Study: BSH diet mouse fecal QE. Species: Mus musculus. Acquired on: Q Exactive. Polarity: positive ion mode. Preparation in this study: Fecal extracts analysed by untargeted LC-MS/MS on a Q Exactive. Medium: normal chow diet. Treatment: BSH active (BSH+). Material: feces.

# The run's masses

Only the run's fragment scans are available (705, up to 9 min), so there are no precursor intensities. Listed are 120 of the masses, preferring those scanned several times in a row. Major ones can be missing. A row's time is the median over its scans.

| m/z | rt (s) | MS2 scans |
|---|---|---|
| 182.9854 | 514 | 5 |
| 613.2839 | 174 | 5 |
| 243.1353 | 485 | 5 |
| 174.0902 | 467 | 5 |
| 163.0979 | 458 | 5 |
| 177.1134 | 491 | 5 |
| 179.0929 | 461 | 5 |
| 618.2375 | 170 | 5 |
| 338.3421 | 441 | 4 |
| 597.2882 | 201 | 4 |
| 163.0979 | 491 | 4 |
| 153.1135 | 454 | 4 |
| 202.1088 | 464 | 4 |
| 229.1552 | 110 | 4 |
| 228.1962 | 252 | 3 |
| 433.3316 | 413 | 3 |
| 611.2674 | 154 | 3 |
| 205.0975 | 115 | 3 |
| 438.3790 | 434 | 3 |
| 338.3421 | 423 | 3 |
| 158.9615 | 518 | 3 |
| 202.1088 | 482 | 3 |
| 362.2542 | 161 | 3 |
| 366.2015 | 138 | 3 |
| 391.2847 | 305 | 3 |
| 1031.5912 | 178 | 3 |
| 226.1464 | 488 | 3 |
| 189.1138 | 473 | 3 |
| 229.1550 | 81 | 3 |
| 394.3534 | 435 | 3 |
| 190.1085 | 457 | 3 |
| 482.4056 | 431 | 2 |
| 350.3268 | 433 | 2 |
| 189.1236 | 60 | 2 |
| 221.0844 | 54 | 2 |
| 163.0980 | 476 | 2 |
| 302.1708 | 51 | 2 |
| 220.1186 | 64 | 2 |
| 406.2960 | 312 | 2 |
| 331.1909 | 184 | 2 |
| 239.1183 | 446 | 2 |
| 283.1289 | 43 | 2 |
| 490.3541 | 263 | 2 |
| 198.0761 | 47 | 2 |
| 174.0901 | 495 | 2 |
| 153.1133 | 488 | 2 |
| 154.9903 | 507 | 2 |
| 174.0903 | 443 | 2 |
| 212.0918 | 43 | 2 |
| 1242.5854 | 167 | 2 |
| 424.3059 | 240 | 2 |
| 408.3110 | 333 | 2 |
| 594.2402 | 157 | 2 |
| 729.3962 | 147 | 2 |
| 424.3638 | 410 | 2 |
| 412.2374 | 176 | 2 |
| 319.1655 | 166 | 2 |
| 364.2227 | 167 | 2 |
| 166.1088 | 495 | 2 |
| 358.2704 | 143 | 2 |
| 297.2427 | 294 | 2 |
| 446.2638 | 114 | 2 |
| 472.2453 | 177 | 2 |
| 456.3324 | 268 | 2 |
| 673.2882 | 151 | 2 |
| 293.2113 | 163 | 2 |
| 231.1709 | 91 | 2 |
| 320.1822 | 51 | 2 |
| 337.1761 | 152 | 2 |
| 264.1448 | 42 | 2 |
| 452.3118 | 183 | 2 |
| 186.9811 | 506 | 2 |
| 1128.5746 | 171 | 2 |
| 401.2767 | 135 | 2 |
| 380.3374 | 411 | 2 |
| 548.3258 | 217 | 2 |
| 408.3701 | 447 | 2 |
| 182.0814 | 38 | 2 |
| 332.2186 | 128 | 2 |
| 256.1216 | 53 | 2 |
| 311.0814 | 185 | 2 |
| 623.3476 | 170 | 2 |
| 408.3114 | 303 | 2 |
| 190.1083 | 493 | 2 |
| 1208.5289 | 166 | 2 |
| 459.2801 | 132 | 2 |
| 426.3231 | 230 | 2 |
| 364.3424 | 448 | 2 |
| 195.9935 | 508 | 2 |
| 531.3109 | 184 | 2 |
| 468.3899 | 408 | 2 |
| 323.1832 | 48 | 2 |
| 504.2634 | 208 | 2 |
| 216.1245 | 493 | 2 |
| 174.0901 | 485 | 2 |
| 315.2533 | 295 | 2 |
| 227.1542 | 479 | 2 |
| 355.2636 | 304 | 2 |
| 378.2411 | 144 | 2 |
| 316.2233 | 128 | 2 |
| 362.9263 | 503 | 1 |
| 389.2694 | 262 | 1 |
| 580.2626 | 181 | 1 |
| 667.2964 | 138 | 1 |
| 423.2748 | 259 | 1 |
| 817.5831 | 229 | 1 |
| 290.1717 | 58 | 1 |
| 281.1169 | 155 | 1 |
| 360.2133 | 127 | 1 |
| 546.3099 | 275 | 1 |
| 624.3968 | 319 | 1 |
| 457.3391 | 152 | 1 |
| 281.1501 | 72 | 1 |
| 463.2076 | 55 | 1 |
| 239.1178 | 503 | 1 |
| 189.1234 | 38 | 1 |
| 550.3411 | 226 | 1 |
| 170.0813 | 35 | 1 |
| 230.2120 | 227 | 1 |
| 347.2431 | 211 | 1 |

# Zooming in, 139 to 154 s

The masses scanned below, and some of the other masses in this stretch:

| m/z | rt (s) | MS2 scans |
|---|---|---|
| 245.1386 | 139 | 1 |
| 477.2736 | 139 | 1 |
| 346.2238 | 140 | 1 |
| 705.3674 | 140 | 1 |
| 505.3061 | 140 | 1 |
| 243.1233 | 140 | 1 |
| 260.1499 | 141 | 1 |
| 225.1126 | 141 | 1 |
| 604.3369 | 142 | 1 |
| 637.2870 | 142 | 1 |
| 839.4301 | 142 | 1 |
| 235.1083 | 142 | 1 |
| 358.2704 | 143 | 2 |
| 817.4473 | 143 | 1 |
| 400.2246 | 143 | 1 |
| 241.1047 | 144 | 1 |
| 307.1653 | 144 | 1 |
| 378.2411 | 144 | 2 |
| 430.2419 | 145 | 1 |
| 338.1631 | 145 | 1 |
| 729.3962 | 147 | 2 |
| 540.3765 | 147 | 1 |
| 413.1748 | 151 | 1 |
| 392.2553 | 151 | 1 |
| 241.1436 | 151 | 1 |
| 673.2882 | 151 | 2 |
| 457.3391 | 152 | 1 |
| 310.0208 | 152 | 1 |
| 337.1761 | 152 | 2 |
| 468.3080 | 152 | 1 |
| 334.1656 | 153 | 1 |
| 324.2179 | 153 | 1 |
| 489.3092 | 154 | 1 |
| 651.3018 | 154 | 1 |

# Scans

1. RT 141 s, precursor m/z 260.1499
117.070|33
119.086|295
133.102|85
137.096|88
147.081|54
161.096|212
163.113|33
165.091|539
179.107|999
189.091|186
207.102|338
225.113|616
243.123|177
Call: The ion is C12H22NO5+.

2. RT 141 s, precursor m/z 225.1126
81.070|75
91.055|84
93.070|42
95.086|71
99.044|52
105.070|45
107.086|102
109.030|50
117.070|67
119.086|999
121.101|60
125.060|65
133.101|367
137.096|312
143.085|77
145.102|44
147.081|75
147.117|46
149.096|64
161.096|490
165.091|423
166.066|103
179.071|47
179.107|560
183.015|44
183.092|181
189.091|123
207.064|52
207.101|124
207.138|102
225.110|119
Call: The ion is C12H17O4+.

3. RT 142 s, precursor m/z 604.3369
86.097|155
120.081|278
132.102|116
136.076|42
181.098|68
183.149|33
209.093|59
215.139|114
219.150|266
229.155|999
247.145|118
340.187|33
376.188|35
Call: Peaks explained: 247.145 C14H19N2O2+, 229.155 C11H21N2O3+, 219.150 C13H19N2O+, 132.102 C6H14NO2+, 120.081 C8H10N+, 86.097 C5H12N+. C30H46N5O8+; most likely C30H45N5O8 as [M+H]+. No structure assigned. Class: Polypeptides.
Structure candidates for C30H45N5O8 [M+H]+, most likely first: 4% CC(C)CC(NC(=O)C1CCCN1C(=O)C(CCC(=O)O)NC(=O)C(Cc1ccccc1)NC(=O)C(N)C(C)C)C(=O)O (in silico); 4% CCC(C)C(NC(=O)C1CCCN1C(=O)C(CCC(=O)O)NC(=O)C(Cc1ccccc1)NC(=O)C(N)C(C)C)C(=O)O (in silico); 3% CCC(C)C(NC(=O)C1CCCN1C(=O)C(CCC(=O)O)NC(=O)C(NC(=O)C(N)Cc1ccccc1)C(C)C)C(=O)O (in silico); 89% not listed

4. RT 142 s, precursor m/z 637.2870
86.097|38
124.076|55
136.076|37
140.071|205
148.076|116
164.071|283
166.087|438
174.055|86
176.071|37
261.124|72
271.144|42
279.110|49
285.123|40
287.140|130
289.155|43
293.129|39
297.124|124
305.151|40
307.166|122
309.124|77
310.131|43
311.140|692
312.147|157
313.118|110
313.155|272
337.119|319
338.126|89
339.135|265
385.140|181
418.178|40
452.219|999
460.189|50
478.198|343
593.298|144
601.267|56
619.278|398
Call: Peaks explained: 452.219 C25H30N3O5+, 311.140 C18H19N2O3+. C33H41N4O9+; most likely C33H40N4O9 as [M+H]+. No structure assigned. Class: Tetrapyrroles and derivatives.
Structure candidates for C33H40N4O9 [M+H]+, most likely first: 6% CC1=C(CCC(=O)O)C(=Cc2[nH]c(CC3NC(=O)C(C(O)CO)=C3C)c(C)c2CCC(=O)O)N=C1C=C1NC(=O)C(C)=C1CCO (in silico); 5% Cc1c(C=O)[nH]c(Cc2[nH]c3c(c2C)C(=O)C(C(=O)O)C3c2[nH]c(CC3NC(=O)C(CO)C3C)c(C)c2CCC(=O)O)c1CCO (in silico); 89% not listed

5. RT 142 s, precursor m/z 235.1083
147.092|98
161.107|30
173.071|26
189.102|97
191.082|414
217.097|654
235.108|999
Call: Precursor loses H2O to 217.097, CH2O2 to 189.102. Peaks explained: 217.097 C12H13N2O2+, 191.082 C10H11N2O2+. [M+H]+ of C12H14N2O3; best candidate, uncertain: 4-(2-hydroxyethyl)-6,7-dimethyl-1H-quinoxaline-2,3-dione, Cc1cc2[nH]c(=O)c(=O)n(CCO)c2cc1C.
Structure candidates for C12H14N2O3 [M+H]+, most likely first: 56% 4-(2-hydroxyethyl)-6,7-dimethyl-1H-quinoxaline-2,3-dione, Cc1cc2[nH]c(=O)c(=O)n(CCO)c2cc1C; 44% not listed

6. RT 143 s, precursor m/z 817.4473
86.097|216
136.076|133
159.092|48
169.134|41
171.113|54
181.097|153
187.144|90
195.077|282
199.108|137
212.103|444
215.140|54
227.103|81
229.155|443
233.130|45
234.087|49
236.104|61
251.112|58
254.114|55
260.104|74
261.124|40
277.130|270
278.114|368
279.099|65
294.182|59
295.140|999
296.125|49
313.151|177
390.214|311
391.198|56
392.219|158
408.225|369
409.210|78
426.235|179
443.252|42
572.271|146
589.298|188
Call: Tentative composition C39H61N8O11+.

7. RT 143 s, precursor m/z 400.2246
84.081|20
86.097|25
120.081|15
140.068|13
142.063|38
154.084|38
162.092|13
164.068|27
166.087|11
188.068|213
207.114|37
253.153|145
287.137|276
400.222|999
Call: Low-mass fragments fit 120.081 C8H10N+, 86.097 C5H12N+, 84.081 C5H10N+. No formula scored well. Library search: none.

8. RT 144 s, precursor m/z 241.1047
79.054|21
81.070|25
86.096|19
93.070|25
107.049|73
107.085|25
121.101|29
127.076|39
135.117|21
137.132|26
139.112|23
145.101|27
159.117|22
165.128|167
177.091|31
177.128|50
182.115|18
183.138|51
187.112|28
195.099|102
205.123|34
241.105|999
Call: Precursor loses CH2O2 to 195.099. Low-mass fragments fit 139.112 C9H15O+, 127.076 C7H11O2+, 107.085 C8H11+, 81.070 C6H9+, 79.054 C6H7+. No formula scored well. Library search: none.

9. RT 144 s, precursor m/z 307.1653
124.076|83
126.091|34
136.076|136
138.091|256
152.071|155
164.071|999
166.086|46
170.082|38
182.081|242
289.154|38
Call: Assigned ions: 164.071 C9H10NO2+, 138.091 C8H12NO+. The ion is C16H23N2O4+.

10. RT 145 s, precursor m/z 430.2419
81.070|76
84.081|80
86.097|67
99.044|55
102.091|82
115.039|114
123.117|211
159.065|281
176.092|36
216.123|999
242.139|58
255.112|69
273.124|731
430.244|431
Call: Peaks explained: 216.123 C10H18NO4+, 159.065 C7H11O4+, 123.117 C9H15+, 115.039 C5H7O3+. [M+H]+ of C21H35NO8, probably COC(=O)CCC(=O)OCCN1C(C)(C)CC(OC(=O)CCC(=O)OC)CC1(C)C.
Structure candidates for C21H35NO8 [M+H]+, most likely first: 74% COC(=O)CCC(=O)OCCN1C(C)(C)CC(OC(=O)CCC(=O)OC)CC1(C)C; 26% not listed

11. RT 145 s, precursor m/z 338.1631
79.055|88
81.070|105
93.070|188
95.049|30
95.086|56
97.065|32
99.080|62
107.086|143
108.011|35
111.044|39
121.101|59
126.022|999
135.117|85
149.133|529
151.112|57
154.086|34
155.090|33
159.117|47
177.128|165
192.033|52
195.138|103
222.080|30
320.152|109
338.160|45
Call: Precursor loses H2O to 320.152. C14H28NO6S+; most likely C14H27NO6S as [M+H]+. No structure assigned.

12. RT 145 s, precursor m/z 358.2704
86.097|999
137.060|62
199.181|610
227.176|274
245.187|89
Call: Peaks explained: 199.181 C11H23N2O+, 86.097 C5H12N+. C18H36N3O4+; most likely C18H35N3O4 as [M+H]+. No structure assigned.
Structure candidates for C18H35N3O4 [M+H]+, most likely first: 15% Leu-leu-leu, CC(C)CC(N)C(=O)NC(CC(C)C)C(=O)NC(CC(C)C)C(=O)O; 4% Ile-Ile-Ile, CCC(C)C(N)C(=O)NC(C(=O)NC(C(=O)O)C(C)CC)C(C)CC; 81% not listed

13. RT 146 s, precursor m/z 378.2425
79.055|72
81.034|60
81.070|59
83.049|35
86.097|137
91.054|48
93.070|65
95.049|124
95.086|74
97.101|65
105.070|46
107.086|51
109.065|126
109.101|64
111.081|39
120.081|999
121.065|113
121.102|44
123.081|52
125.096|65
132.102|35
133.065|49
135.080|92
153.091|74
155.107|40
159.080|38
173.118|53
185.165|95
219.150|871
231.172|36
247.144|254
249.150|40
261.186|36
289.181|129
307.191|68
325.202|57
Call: Low-mass fragments fit 121.065 C8H9O+, 120.081 C8H10N+, 109.065 C7H9O+, 95.049 C6H7O+, 86.097 C5H12N+. Possible markers: 120.081 (phenylalanine immonium). No formula scored well. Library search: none.

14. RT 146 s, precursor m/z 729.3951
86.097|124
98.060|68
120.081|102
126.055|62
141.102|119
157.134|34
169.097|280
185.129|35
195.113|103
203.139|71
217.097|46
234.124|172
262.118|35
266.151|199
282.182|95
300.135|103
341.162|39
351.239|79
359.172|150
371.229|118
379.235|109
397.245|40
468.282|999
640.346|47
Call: Low-mass fragments fit 169.097 C8H13N2O2+, 141.102 C7H13N2O+, 120.081 C8H10N+, 98.060 C5H8NO+, 86.097 C5H12N+. No formula scored well. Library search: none.

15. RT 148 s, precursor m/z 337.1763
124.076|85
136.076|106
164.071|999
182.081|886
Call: C17H25N2O5+; most likely C17H24N2O5 as [M+H]+. No structure assigned. A better scan would help confirm this.

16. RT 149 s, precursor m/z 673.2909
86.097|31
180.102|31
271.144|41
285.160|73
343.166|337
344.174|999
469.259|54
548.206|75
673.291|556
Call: Formula candidates: C33H45N4O9S+ 0.12. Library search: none.

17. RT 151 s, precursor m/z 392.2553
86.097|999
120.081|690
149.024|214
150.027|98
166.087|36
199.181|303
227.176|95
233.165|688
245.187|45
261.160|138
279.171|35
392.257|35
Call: C21H34N3O4+; most likely C21H33N3O4 as [M+H]+. No structure assigned.
Structure candidates for C21H33N3O4 [M+H]+, most likely first: 9% Ile-Phe-Ile, CCC(C)C(N)C(=O)NC(Cc1ccccc1)C(=O)NC(C(=O)O)C(C)CC; 7% Leu-Phe-Ile, CCC(C)C(NC(=O)C(Cc1ccccc1)NC(=O)C(N)CC(C)C)C(=O)O; 5% Leu-Phe-Leu, CC(C)CC(N)C(=O)NC(Cc1ccccc1)C(=O)NC(CC(C)C)C(=O)O; 3% Ile-Phe-Leu, CCC(C)C(N)C(=O)NC(Cc1ccccc1)C(=O)NC(CC(C)C)C(=O)O; 76% not listed

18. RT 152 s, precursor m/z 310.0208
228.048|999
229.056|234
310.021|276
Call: Formula candidates: C13H12NO4S2+ 0.17; C7H13NNaO9S+ 0.10. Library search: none.

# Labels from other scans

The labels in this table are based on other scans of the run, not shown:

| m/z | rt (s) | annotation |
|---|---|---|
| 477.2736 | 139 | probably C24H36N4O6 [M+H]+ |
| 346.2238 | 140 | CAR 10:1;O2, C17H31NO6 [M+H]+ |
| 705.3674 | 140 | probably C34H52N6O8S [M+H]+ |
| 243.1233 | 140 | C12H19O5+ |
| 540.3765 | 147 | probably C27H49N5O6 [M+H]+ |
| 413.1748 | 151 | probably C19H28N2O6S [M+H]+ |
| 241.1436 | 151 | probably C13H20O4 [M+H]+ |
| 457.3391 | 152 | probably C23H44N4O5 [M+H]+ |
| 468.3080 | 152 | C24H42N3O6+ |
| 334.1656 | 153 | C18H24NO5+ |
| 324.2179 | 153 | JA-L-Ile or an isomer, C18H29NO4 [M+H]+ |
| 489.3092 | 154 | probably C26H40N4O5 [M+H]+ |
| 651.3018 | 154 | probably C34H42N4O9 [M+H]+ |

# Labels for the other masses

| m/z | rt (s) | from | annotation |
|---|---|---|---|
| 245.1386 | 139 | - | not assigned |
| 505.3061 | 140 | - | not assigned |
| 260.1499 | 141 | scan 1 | C12H22NO5+ |
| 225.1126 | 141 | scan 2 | C12H17O4+ |
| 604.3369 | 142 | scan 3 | probably C30H45N5O8 [M+H]+ |
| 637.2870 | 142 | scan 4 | probably C33H40N4O9 [M+H]+ |
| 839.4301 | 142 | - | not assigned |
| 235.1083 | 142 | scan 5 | tentatively 4-(2-hydroxyethyl)-6,7-dimethyl-1H-quinoxaline-2,3-dione, C12H14N2O3 [M+H]+ |
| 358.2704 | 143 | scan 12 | probably C18H35N3O4 [M+H]+ |
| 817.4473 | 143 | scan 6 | tentatively C39H61N8O11+ |
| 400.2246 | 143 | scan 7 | not assigned |
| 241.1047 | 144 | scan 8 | not assigned |
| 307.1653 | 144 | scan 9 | C16H23N2O4+ |
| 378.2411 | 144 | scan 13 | not assigned |
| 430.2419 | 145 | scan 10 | likely COC(=O)CCC(=O)OCCN1C(C)(C)CC(OC(=O)CCC(=O)OC)CC1(C)C, C21H35NO8 [M+H]+, usually a lab contaminant |
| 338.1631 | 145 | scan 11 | probably C14H27NO6S [M+H]+ |
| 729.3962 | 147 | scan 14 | not assigned |
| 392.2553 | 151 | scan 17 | probably C21H33N3O4 [M+H]+ |
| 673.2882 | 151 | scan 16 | not assigned |
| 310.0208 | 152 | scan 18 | not assigned |
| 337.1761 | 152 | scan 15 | probably C17H24N2O5 [M+H]+ |